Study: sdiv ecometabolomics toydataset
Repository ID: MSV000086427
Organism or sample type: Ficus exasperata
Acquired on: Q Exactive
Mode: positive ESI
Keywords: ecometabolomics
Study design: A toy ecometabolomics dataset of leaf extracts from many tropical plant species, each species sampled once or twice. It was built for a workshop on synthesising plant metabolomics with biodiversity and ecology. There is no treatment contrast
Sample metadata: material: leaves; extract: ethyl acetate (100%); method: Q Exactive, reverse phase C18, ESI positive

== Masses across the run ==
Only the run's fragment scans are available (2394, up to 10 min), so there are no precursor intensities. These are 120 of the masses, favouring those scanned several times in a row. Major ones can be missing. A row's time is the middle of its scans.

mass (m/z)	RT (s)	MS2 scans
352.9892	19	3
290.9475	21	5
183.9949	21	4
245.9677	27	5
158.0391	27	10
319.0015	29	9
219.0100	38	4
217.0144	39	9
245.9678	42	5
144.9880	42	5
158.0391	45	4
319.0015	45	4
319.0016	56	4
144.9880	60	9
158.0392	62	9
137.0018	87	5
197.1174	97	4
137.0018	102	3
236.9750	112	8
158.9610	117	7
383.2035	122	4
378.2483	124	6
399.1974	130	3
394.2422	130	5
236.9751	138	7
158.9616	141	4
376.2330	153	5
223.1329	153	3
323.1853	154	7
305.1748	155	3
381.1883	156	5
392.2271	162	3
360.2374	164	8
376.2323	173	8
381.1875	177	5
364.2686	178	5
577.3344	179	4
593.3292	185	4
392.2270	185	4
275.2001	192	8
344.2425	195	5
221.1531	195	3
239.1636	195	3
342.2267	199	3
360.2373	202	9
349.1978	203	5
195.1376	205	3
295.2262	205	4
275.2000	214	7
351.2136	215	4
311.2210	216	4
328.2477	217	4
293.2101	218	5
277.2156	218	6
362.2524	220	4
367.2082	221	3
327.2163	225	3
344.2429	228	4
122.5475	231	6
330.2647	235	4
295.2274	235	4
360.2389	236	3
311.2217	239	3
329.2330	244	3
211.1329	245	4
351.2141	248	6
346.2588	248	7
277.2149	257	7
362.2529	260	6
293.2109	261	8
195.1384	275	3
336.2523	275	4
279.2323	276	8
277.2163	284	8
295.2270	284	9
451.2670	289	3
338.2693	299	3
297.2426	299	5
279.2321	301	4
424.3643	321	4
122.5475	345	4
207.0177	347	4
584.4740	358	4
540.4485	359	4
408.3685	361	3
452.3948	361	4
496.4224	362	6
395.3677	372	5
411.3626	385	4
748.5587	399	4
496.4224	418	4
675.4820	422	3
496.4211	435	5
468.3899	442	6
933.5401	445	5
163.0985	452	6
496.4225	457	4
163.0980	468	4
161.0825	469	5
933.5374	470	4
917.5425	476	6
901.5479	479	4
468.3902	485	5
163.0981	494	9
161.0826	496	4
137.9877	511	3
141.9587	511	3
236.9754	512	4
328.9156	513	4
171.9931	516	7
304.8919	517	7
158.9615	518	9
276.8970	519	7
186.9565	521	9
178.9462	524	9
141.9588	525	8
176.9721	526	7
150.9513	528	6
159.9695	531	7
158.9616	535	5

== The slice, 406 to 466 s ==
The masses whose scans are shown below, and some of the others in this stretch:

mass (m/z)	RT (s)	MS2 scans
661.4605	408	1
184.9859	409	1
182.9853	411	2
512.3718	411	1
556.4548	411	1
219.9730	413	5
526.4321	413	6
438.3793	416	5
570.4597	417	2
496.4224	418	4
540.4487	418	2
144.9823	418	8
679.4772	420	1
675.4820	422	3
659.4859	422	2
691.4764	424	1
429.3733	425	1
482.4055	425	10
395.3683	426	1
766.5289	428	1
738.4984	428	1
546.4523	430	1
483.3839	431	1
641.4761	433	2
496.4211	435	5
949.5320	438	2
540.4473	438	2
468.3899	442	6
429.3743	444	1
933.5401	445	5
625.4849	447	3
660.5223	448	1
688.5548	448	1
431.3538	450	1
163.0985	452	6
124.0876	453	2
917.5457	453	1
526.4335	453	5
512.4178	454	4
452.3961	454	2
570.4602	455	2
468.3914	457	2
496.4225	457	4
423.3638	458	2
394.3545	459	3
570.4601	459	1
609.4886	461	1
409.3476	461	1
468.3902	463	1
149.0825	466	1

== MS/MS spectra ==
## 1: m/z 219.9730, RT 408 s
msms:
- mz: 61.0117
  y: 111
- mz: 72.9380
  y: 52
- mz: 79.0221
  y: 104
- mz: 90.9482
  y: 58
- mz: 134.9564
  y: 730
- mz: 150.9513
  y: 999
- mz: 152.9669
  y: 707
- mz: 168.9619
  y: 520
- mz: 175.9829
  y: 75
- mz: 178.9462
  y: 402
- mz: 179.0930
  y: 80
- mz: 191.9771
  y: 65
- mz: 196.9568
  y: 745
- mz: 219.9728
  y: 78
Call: Likely inorganic or metal-containing ion.

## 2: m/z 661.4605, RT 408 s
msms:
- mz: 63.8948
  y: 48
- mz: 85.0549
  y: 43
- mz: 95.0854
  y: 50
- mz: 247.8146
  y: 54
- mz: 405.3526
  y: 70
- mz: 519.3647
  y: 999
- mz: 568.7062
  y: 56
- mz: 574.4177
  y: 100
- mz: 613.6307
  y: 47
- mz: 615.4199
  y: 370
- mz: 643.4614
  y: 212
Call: Tentative composition C37H66NaO8+. A better scan would help confirm this.
Peak formulas, by exact mass: 95.0854: C7H11+; 615.4199: C35H60NaO7+ (C2H6O lost); 643.4614: C37H64NaO7+ (H2O lost)
Ranked candidates for C37H66O8 [M+Na]+: 6% CCCCCCCCCCCCCCCC(=O)OCC(O)COC(=O)CC=CCC1C(O)CC(O)C1C=CC(O)CCCCC; 4% Bullatalicin, CCCCCCCCCCC(O)C1CCC(C(O)CCC(O)C2CCC(CCCCCCCC(O)CC3=CC(C)OC3=O)O2)O1; 3% CCCCCCCCCCCCCCCC(=O)OC(CO)COC(=O)CC=CCC1C(O)CC(O)C1C=CC(O)CCCCC; 87% not listed

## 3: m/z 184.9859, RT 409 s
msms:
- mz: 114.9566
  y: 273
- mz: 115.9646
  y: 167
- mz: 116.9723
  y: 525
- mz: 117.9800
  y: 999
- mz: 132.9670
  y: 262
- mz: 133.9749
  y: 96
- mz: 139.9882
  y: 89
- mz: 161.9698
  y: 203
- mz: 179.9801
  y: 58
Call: Likely inorganic or metal-containing ion.

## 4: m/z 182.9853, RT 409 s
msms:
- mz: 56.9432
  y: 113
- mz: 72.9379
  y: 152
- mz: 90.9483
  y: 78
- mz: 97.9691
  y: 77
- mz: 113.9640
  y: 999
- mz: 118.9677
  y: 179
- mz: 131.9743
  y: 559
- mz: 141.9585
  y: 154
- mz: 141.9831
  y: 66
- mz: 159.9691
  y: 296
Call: Likely inorganic or metal-containing ion.

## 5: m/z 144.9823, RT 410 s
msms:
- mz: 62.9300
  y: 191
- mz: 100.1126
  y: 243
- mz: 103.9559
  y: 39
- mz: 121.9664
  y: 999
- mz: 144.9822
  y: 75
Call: Likely inorganic or metal-containing ion. A better scan would help confirm this.

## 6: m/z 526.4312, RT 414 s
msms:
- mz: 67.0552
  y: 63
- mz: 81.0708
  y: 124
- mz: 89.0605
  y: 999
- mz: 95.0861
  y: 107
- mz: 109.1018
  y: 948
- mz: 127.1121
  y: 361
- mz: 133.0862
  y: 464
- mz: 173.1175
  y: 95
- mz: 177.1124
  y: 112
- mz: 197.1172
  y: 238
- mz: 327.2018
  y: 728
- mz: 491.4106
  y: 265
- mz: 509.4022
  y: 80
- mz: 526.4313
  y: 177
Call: Likely formula C27H56O8 ([M+NH4]+, ion C27H60NO8+).
Peak formulas, by exact mass: 67.0552: C5H7+; 81.0708: C6H9+; 95.0861: C7H11+; 109.1018: C8H13+; 127.1121: C8H15O+; 173.1175: C9H17O3+; 197.1172: C11H17O3+; 327.2018: C14H31O8+; 509.4022: C27H57O8+ (NH3 lost); 526.4313: C27H60NO8+ precursor
Ranked candidates for C27H56O8 [M+NH4]+: 30% CCCCCCCCCCCCCOCCOCCOCCOCCOCCOCCOCCO; 6% CC(C)CCCCCCCCCCOCCOCCOCCOCCOCCOCCOCCO; 64% not listed

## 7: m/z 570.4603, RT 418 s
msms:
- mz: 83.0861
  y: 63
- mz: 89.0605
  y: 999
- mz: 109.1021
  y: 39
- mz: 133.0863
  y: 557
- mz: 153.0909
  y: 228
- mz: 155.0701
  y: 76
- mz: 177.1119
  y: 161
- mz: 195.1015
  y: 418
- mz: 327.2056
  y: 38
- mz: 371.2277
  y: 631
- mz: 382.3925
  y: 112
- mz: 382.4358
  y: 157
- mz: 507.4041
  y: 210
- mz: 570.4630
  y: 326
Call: Likely formula C29H60O9 ([M+NH4]+, ion C29H64NO9+). Likely class: Organooxygen compounds. A better scan would help confirm this.
Peak formulas, by exact mass: 83.0861: C6H11+; 89.0605: C4H9O2+; 133.0863: C6H13O3+; 153.0909: C9H13O2+; 155.0701: C8H11O3+; 177.1119: C8H17O4+; 195.1015: C11H15O3+; 371.2277: C16H35O9+; 570.4630: C29H64NO9+ precursor
Ranked candidates for C29H60O9 [M+NH4]+: 21% CCCCCCCCCCCC(C)OCCOCCOCCOCCOCCOCCOCCOCCO; 11% CCCCCCCCCCCCCOCCOCCOCCOCCOCCOCCOCCOCCO; 3% CCCCCCCCCCC(CC)OCCOCCOCCOCCOCCOCCOCCOCCO (in silico); 3% CCCCCCC(CCCCCC)OCCOCCOCCOCCOCCOCCOCCOCCO (in silico); 62% not listed

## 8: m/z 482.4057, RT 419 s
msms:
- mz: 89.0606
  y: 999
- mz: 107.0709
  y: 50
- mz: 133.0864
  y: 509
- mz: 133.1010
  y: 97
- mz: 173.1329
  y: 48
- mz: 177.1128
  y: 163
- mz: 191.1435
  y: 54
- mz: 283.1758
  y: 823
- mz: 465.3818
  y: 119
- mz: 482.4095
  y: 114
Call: Likely formula C25H52O7 ([M+NH4]+, ion C25H56NO7+).
Peak formulas, by exact mass: 107.0709: C4H11O3+; 133.1010: C10H13+; 173.1329: C13H17+; 191.1435: C13H19O+; 283.1758: C12H27O7+; 465.3818: C25H53O7+ (NH3 lost); 482.4095: C25H56NO7+ precursor
Ranked candidates for C25H52O7 [M+NH4]+: 13% CCCCCCCCCCCCCOCCOCCOCCOCCOCCOCCO; 7% CCCCCCCCCCCC(C)OCCOCCOCCOCCOCCOCCO (in silico); 80% not listed

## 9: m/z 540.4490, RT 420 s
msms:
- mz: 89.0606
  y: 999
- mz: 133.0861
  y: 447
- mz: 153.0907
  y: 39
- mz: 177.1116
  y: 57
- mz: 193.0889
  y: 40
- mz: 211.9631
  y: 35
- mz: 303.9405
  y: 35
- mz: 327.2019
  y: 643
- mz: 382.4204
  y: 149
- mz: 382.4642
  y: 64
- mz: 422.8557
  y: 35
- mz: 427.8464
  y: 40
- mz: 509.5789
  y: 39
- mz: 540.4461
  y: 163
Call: [M+NH4]+ of C28H58O8; a weak lead is CCCCCCCCCCCCCCOCCOCCOCCOCCOCCOCCOCCO or something close to it.
Peak formulas, by exact mass: 327.2019: C14H31O8+; 540.4461: C28H62NO8+ precursor

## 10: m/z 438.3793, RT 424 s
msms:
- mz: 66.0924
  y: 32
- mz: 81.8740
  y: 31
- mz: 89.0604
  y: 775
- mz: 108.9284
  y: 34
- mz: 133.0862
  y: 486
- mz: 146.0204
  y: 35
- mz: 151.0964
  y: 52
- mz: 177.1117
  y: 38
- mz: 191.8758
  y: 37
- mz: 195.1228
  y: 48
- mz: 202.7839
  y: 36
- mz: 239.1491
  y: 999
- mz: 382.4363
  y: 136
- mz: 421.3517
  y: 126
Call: Likely formula C23H48O6 ([M+NH4]+, ion C23H52NO6+). Likely class: Organooxygen compounds.
Peak formulas, by exact mass: 151.0964: C6H15O4+; 195.1228: C8H19O5+; 239.1491: C10H23O6+; 421.3517: C23H49O6+ (NH3 lost)
Ranked candidates for C23H48O6 [M+NH4]+: 15% 2-[2-[2-[2-(2-tridecoxyethoxy)ethoxy]ethoxy]ethoxy]ethanol, CCCCCCCCCCCCCOCCOCCOCCOCCOCCO; 5% CCCCCCCCCCCC(C)OCCOCCOCCOCCOCCO (in silico); 80% not listed

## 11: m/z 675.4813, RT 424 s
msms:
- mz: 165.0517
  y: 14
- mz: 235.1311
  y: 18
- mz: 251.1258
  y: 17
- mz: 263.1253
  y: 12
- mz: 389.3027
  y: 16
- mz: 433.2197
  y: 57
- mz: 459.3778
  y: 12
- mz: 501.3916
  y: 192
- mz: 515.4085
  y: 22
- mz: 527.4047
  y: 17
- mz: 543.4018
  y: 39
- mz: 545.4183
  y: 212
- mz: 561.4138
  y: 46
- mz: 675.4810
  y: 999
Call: Tentative composition C38H68NaO8+. Another ion of the same compound would help confirm this.
Peak formulas, by exact mass: 165.0517: C7H10NaO3+; 263.1253: C13H20NaO4+; 433.2197: C22H34NaO7+; 459.3778: C28H52NaO3+; 527.4047: C32H56NaO4+; 543.4018: C32H56NaO5+; 675.4810: C38H68NaO8+ precursor

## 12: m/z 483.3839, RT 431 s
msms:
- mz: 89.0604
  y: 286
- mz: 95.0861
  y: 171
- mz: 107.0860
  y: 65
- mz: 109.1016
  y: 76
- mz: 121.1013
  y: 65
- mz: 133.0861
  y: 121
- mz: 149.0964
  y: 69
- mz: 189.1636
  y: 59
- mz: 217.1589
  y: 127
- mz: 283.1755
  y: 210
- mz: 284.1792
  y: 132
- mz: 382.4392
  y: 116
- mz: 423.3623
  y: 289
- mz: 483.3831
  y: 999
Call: Ion formula C32H51O3+; adduct and structure open. Likely class: Prenol lipids. A better scan would help confirm this.
Peak formulas, by exact mass: 95.0861: C7H11+; 107.0860: C8H11+; 109.1016: C8H13+; 121.1013: C9H13+; 149.0964: C10H13O+; 189.1636: C14H21+; 217.1589: C15H21O+; 423.3623: C30H47O+ (C2H4O2 lost); 483.3831: C32H51O3+ precursor
Ranked candidates for C32H50O3 [M+H]+: 10% CC(=O)OC1CCC2(C)C3=CC(=O)C4C5CC(C)(C)CCC5(C)CCC4(C)C3(C)CCC2C1(C)C; 7% C=C(C)C1CCC2(COC(C)=O)CCC3(C)C(CCC4C5(C)CCC(=O)C(C)(C)C5CCC43C)C12; 5% CC(=O)OC1CCC2(C)C(CCC3(C)C2C(=O)C=C2C4C(C)C(C)CCC4(C)CCC23C)C1(C)C; 3% CC(=O)OC1CCC2(C)C(CCC3(C)C2C(=O)C=C2C4CC(C)(C)CCC4(C)CCC23C)C1(C)C; 75% not listed

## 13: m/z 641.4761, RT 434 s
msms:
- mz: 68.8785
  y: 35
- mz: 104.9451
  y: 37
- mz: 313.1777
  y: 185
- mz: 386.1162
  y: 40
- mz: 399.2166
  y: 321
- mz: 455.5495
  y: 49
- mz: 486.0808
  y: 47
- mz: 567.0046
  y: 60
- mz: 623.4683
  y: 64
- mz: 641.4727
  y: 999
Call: Tentative composition C40H65O6+.
Peak formulas, by exact mass: 313.1777: C20H25O3+; 399.2166: C24H31O5+; 623.4683: C40H63O5+ (H2O lost); 641.4727: C40H65O6+ precursor

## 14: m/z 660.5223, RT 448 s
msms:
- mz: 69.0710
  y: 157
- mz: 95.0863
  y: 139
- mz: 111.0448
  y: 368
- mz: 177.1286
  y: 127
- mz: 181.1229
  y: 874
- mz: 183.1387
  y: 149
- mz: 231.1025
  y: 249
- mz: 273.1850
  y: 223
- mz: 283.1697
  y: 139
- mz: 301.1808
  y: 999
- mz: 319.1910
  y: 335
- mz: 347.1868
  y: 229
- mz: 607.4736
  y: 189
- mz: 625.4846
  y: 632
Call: Tentative composition C40H70NO6+.
Peak formulas, by exact mass: 69.0710: C5H9+; 95.0863: C7H11+; 111.0448: C6H7O2+; 177.1286: C12H17O+; 181.1229: C11H17O2+; 183.1387: C11H19O2+; 231.1025: C14H15O3+; 273.1850: C18H25O2+; 283.1697: C19H23O2+; 301.1808: C19H25O3+; 319.1910: C19H27O4+; 347.1868: C20H27O5+; 607.4736: C40H63O4+ (2 H2O + NH3 lost); 625.4846: C40H65O5+ (H2O + NH3 lost)
Ranked candidates for C40H66O6 [M+NH4]+: 11% Cc1c(C)c2c(c(C)c1OCC(=O)CC(CCC(=O)C(C)C)C(=O)O)CCC(C)(CCCC(C)CCCC(C)CCCC(C)C)O2; 89% not listed

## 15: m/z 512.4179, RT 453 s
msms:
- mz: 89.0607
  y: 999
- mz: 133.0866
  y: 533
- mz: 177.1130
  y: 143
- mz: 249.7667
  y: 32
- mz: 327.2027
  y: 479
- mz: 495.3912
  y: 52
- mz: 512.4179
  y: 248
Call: Likely formula C26H54O8 ([M+NH4]+, ion C26H58NO8+).
Peak formulas, by exact mass: 89.0607: C4H9O2+; 133.0866: C6H13O3+; 177.1130: C8H17O4+; 327.2027: C14H31O8+; 495.3912: C26H55O8+ (NH3 lost); 512.4179: C26H58NO8+ precursor

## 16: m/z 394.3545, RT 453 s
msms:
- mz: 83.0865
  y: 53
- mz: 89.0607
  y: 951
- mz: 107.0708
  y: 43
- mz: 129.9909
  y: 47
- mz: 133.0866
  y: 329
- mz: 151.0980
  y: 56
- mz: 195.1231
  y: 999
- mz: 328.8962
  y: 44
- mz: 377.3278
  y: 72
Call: Likely formula C21H44O5 ([M+NH4]+, ion C21H48NO5+). Likely class: Organooxygen compounds.
Peak formulas, by exact mass: 83.0865: C6H11+; 107.0708: C4H11O3+; 151.0980: C6H15O4+; 195.1231: C8H19O5+; 377.3278: C21H45O5+ (NH3 lost)
Ranked candidates for C21H44O5 [M+NH4]+: 13% 2-[2-[2-(2-tridecoxyethoxy)ethoxy]ethoxy]ethanol, CCCCCCCCCCCCCOCCOCCOCCOCCO; 6% 2-[2-[2-(2-tridecan-7-yloxyethoxy)ethoxy]ethoxy]ethanol, CCCCCCC(CCCCCC)OCCOCCOCCOCCO; 4% CCCCCCCCCCCC(C)OCCOCCOCCOCCO (in silico); 77% not listed

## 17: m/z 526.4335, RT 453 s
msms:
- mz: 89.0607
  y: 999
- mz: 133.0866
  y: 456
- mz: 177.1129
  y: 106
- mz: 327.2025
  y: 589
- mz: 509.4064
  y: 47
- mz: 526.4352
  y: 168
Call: Likely formula C27H56O8 ([M+NH4]+, ion C27H60NO8+). Likely class: Organooxygen compounds.
Peak formulas, by exact mass: 327.2025: C14H31O8+; 509.4064: C27H57O8+ (NH3 lost); 526.4352: C27H60NO8+ precursor
Ranked candidates for C27H56O8 [M+NH4]+: 19% CCCCCCCCCCCCCOCCOCCOCCOCCOCCOCCOCCO; 10% CCCCCCCCCCCC(C)OCCOCCOCCOCCOCCOCCOCCO (in silico); 71% not listed

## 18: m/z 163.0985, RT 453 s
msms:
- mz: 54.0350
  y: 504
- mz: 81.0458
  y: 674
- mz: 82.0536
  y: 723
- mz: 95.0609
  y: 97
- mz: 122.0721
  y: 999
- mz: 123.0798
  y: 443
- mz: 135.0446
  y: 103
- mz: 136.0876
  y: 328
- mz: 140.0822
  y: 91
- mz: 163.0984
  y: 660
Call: Ion formula C8H11N4+; adduct and structure open.
Peak formulas, by exact mass: 54.0350: C3H4N+; 81.0458: C4H5N2+ (C4H6N2 lost); 95.0609: C5H7N2+ (C3H4N2 lost); 122.0721: C6H8N3+ (C2H3N lost); 136.0876: C7H10N3+ (HCN lost); 163.0984: C8H11N4+ precursor

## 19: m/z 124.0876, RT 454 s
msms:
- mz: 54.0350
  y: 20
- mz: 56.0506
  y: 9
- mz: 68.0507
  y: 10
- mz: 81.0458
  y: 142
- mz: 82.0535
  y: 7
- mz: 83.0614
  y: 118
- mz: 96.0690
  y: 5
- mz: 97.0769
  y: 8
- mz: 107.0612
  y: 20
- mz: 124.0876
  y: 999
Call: Ion formula C6H10N3+; adduct and structure open.
Peak formulas, by exact mass: 54.0350: C3H4N+ (C3H6N2 lost); 56.0506: C3H6N+ (C3H4N2 lost); 68.0507: C4H6N+ (C2H4N2 lost); 81.0458: C4H5N2+ (C2H5N lost); 83.0614: C4H7N2+ (C2H3N lost); 97.0769: C5H9N2+ (HCN lost); 107.0612: C6H7N2+ (NH3 lost); 124.0876: C6H10N3+ precursor

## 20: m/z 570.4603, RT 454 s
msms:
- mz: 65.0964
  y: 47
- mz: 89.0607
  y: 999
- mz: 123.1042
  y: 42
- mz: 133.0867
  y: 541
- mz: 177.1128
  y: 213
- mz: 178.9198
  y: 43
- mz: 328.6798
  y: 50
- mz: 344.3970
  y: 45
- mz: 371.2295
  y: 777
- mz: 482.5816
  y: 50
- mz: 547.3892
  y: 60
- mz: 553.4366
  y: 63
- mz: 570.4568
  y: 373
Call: Likely formula C29H60O9 ([M+NH4]+, ion C29H64NO9+). Likely class: Organooxygen compounds.
Peak formulas, by exact mass: 89.0607: C4H9O2+; 133.0867: C6H13O3+; 177.1128: C8H17O4+; 371.2295: C16H35O9+; 553.4366: C29H61O9+ (NH3 lost); 570.4568: C29H64NO9+ precursor
Ranked candidates for C29H60O9 [M+NH4]+: 26% CCCCCCCCCCCC(C)OCCOCCOCCOCCOCCOCCOCCOCCO; 14% CCCCCCCCCCCCCOCCOCCOCCOCCOCCOCCOCCOCCO; 4% CCCCCCCCCCC(CC)OCCOCCOCCOCCOCCOCCOCCOCCO (in silico); 3% CCCCCCC(CCCCCC)OCCOCCOCCOCCOCCOCCOCCOCCO (in silico); 53% not listed

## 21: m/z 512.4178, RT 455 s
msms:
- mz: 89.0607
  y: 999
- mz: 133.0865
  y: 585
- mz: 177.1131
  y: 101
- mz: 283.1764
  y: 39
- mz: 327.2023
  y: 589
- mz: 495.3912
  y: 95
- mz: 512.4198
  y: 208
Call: Likely formula C26H54O8 ([M+NH4]+, ion C26H58NO8+).
Peak formulas, by exact mass: 89.0607: C4H9O2+; 133.0865: C6H13O3+; 177.1131: C8H17O4+; 327.2023: C14H31O8+; 495.3912: C26H55O8+ (NH3 lost); 512.4198: C26H58NO8+ precursor

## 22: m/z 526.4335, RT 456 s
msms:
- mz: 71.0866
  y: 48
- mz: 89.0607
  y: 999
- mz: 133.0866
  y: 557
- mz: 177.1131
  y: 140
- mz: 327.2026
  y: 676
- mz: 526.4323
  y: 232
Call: Likely formula C27H56O8 ([M+NH4]+, ion C27H60NO8+). Likely class: Organooxygen compounds.
Peak formulas, by exact mass: 71.0866: C5H11+; 327.2026: C14H31O8+; 526.4323: C27H60NO8+ precursor
Ranked candidates for C27H56O8 [M+NH4]+: 19% CCCCCCCCCCCCCOCCOCCOCCOCCOCCOCCOCCO; 10% CCCCCCCCCCCC(C)OCCOCCOCCOCCOCCOCCOCCO (in silico); 71% not listed

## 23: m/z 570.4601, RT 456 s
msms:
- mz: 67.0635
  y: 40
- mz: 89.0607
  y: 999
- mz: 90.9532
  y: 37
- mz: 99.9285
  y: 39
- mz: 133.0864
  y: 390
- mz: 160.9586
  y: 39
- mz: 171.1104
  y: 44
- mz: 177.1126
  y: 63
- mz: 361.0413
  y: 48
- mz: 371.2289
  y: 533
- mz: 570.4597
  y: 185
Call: Likely formula C29H60O9 ([M+NH4]+, ion C29H64NO9+). Likely class: Organooxygen compounds.
Peak formulas, by exact mass: 89.0607: C4H9O2+; 133.0864: C6H13O3+; 177.1126: C8H17O4+; 371.2289: C16H35O9+; 570.4597: C29H64NO9+ precursor
Ranked candidates for C29H60O9 [M+NH4]+: 26% CCCCCCCCCCCC(C)OCCOCCOCCOCCOCCOCCOCCOCCO; 14% CCCCCCCCCCCCCOCCOCCOCCOCCOCCOCCOCCOCCO; 4% CCCCCCCCCCC(CC)OCCOCCOCCOCCOCCOCCOCCOCCO (in silico); 3% CCCCCCC(CCCCCC)OCCOCCOCCOCCOCCOCCOCCOCCO (in silico); 53% not listed

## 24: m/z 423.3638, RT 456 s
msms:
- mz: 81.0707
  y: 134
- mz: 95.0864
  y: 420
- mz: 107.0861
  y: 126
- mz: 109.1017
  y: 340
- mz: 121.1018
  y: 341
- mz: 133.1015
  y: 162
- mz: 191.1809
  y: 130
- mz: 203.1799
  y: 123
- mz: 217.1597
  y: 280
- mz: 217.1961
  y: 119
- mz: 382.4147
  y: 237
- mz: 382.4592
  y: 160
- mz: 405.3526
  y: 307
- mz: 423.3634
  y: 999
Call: Tentative composition C30H47O+.
Peak formulas, by exact mass: 81.0707: C6H9+; 95.0864: C7H11+; 107.0861: C8H11+; 109.1017: C8H13+; 121.1018: C9H13+; 133.1015: C10H13+; 191.1809: C14H23+; 203.1799: C15H23+; 217.1597: C15H21O+; 217.1961: C16H25+; 405.3526: C30H45+ (H2O lost); 423.3634: C30H47O+ precursor

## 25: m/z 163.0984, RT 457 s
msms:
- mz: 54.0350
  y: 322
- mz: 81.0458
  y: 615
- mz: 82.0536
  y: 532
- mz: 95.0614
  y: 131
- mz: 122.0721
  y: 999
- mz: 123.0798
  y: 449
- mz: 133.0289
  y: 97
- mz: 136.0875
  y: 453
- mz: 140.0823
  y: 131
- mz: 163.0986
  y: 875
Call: Ion formula C8H11N4+; adduct and structure open.
Peak formulas, by exact mass: 54.0350: C3H4N+; 81.0458: C4H5N2+ (C4H6N2 lost); 95.0614: C5H7N2+ (C3H4N2 lost); 122.0721: C6H8N3+ (C2H3N lost); 136.0875: C7H10N3+ (HCN lost); 163.0986: C8H11N4+ precursor

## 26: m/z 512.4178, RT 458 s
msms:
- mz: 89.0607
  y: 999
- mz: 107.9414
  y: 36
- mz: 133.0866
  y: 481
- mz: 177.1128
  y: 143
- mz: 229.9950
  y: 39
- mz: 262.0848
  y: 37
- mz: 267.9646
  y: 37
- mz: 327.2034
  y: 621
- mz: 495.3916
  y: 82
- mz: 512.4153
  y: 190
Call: Likely formula C26H54O8 ([M+NH4]+, ion C26H58NO8+).
Peak formulas, by exact mass: 89.0607: C4H9O2+; 133.0866: C6H13O3+; 177.1128: C8H17O4+; 327.2034: C14H31O8+; 495.3916: C26H55O8+ (NH3 lost); 512.4153: C26H58NO8+ precursor

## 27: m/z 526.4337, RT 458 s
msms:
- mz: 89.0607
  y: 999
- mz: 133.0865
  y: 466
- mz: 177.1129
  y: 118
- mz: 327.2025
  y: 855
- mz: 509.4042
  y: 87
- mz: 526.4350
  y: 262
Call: Likely formula C27H56O8 ([M+NH4]+, ion C27H60NO8+). Likely class: Organooxygen compounds.
Peak formulas, by exact mass: 327.2025: C14H31O8+; 509.4042: C27H57O8+ (NH3 lost); 526.4350: C27H60NO8+ precursor
Ranked candidates for C27H56O8 [M+NH4]+: 19% CCCCCCCCCCCCCOCCOCCOCCOCCOCCOCCOCCO; 10% CCCCCCCCCCCC(C)OCCOCCOCCOCCOCCOCCOCCO (in silico); 71% not listed

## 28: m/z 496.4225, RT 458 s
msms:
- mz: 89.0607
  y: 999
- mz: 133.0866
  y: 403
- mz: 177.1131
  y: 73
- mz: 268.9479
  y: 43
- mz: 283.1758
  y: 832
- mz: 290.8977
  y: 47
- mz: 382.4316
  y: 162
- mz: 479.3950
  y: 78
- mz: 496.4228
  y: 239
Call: Likely formula C26H54O7 ([M+NH4]+, ion C26H58NO7+).
Peak formulas, by exact mass: 283.1758: C12H27O7+; 479.3950: C26H55O7+ (NH3 lost); 496.4228: C26H58NO7+ precursor

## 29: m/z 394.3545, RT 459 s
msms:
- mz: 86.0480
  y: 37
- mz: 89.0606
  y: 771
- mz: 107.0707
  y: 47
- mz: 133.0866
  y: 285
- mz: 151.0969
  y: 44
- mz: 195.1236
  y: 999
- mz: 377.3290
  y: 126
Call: Likely formula C21H44O5 ([M+NH4]+, ion C21H48NO5+). Likely class: Organooxygen compounds.
Peak formulas, by exact mass: 107.0707: C4H11O3+; 151.0969: C6H15O4+; 195.1236: C8H19O5+; 377.3290: C21H45O5+ (NH3 lost)
Ranked candidates for C21H44O5 [M+NH4]+: 13% 2-[2-[2-(2-tridecoxyethoxy)ethoxy]ethoxy]ethanol, CCCCCCCCCCCCCOCCOCCOCCOCCO; 6% 2-[2-[2-(2-tridecan-7-yloxyethoxy)ethoxy]ethoxy]ethanol, CCCCCCC(CCCCCC)OCCOCCOCCOCCO; 4% CCCCCCCCCCCC(C)OCCOCCOCCOCCO (in silico); 77% not listed

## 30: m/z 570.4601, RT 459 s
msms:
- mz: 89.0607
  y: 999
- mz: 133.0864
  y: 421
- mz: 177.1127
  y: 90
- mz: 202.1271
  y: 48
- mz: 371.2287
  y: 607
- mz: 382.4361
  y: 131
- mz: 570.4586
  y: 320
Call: Likely formula C29H60O9 ([M+NH4]+, ion C29H64NO9+). Likely class: Organooxygen compounds.
Peak formulas, by exact mass: 89.0607: C4H9O2+; 133.0864: C6H13O3+; 177.1127: C8H17O4+; 371.2287: C16H35O9+; 570.4586: C29H64NO9+ precursor
Ranked candidates for C29H60O9 [M+NH4]+: 26% CCCCCCCCCCCC(C)OCCOCCOCCOCCOCCOCCOCCOCCO; 14% CCCCCCCCCCCCCOCCOCCOCCOCCOCCOCCOCCOCCO; 4% CCCCCCCCCCC(CC)OCCOCCOCCOCCOCCOCCOCCOCCO (in silico); 3% CCCCCCC(CCCCCC)OCCOCCOCCOCCOCCOCCOCCOCCO (in silico); 53% not listed

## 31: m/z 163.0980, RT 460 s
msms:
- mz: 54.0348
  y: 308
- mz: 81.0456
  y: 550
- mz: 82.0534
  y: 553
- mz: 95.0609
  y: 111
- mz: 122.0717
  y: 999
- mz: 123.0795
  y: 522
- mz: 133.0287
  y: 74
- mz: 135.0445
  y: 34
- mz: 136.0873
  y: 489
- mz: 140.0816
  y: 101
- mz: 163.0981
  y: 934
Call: Ion formula C8H11N4+; adduct and structure open.
Peak formulas, by exact mass: 54.0348: C3H4N+; 81.0456: C4H5N2+ (C4H6N2 lost); 95.0609: C5H7N2+ (C3H4N2 lost); 122.0717: C6H8N3+ (C2H3N lost); 136.0873: C7H10N3+ (HCN lost); 163.0981: C8H11N4+ precursor

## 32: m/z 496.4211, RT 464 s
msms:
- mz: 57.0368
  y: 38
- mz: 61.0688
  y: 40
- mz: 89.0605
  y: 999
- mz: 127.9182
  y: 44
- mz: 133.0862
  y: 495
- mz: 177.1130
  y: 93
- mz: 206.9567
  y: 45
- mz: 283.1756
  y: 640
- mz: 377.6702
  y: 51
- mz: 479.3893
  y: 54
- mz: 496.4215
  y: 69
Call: Likely formula C26H54O7 ([M+NH4]+, ion C26H58NO7+).
Peak formulas, by exact mass: 283.1756: C12H27O7+; 496.4215: C26H58NO7+ precursor

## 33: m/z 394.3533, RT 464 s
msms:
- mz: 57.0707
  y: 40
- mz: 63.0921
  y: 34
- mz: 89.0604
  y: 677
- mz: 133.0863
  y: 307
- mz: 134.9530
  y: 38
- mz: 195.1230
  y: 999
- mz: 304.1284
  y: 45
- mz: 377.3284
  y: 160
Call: Likely formula C21H44O5 ([M+NH4]+, ion C21H48NO5+). A better scan would help confirm this.
Peak formulas, by exact mass: 57.0707: C4H9+; 195.1230: C8H19O5+; 377.3284: C21H45O5+ (NH3 lost)
Ranked candidates for C21H44O5 [M+NH4]+: 13% 2-[2-[2-(2-tridecoxyethoxy)ethoxy]ethoxy]ethanol, CCCCCCCCCCCCCOCCOCCOCCOCCO; 3% CCCCCCCCCCCC(C)OCCOCCOCCOCCO (in silico); 84% not listed

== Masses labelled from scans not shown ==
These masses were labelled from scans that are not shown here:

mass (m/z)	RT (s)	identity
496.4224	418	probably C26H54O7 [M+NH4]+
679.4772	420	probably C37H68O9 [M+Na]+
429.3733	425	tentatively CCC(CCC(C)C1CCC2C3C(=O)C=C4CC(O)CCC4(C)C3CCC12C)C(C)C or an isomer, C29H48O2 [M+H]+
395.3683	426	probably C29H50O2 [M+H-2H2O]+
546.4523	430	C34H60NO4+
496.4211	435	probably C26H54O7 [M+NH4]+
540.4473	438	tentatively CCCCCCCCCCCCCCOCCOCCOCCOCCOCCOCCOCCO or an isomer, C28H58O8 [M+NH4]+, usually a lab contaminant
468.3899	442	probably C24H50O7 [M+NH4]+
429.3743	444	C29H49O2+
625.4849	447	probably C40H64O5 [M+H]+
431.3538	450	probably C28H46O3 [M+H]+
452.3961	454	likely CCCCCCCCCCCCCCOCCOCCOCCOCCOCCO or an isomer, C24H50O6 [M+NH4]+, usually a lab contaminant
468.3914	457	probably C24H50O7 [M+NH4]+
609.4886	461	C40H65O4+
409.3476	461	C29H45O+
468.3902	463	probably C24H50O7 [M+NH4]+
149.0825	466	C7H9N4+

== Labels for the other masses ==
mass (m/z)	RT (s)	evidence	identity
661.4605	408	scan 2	tentatively C37H66NaO8+
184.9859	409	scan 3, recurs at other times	probably an inorganic or metal-containing ion (perhaps background, or a peak's tail)
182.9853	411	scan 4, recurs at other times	probably an inorganic or metal-containing ion (perhaps background, or a peak's tail)
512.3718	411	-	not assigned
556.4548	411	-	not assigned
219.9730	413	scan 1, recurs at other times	probably an inorganic or metal-containing ion (perhaps background, or a peak's tail)
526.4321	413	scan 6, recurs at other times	probably C27H56O8 [M+NH4]+ (perhaps background, or a peak's tail)
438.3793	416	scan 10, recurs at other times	probably C23H48O6 [M+NH4]+ (perhaps background, or a peak's tail)
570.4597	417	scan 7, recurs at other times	probably C29H60O9 [M+NH4]+ (perhaps background, or a peak's tail)
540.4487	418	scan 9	tentatively CCCCCCCCCCCCCCOCCOCCOCCOCCOCCOCCOCCO or an isomer, C28H58O8 [M+NH4]+, usually a lab contaminant
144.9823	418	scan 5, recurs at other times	probably an inorganic or metal-containing ion (perhaps background, or a peak's tail)
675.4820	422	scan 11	tentatively C38H68NaO8+
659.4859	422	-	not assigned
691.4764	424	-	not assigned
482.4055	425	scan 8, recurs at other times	probably C25H52O7 [M+NH4]+ (perhaps background, or a peak's tail)
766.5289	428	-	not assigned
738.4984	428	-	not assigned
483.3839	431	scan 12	probably C32H51O3+
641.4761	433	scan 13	tentatively C40H65O6+
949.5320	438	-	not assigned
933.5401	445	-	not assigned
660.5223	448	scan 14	tentatively C40H70NO6+
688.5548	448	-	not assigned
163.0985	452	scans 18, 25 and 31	C8H11N4+
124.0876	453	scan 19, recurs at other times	C6H10N3+ (perhaps background, or a peak's tail)
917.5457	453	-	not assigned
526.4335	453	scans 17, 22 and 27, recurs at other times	probably C27H56O8 [M+NH4]+ (perhaps background, or a peak's tail)
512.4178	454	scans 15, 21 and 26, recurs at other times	probably C26H54O8 [M+NH4]+ (perhaps background, or a peak's tail)
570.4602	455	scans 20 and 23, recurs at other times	probably C29H60O9 [M+NH4]+ (perhaps background, or a peak's tail)
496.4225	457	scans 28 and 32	probably C26H54O7 [M+NH4]+
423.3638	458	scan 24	tentatively C30H47O+
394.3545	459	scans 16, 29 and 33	probably C21H44O5 [M+NH4]+
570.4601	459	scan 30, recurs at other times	probably C29H60O9 [M+NH4]+ (perhaps background, or a peak's tail)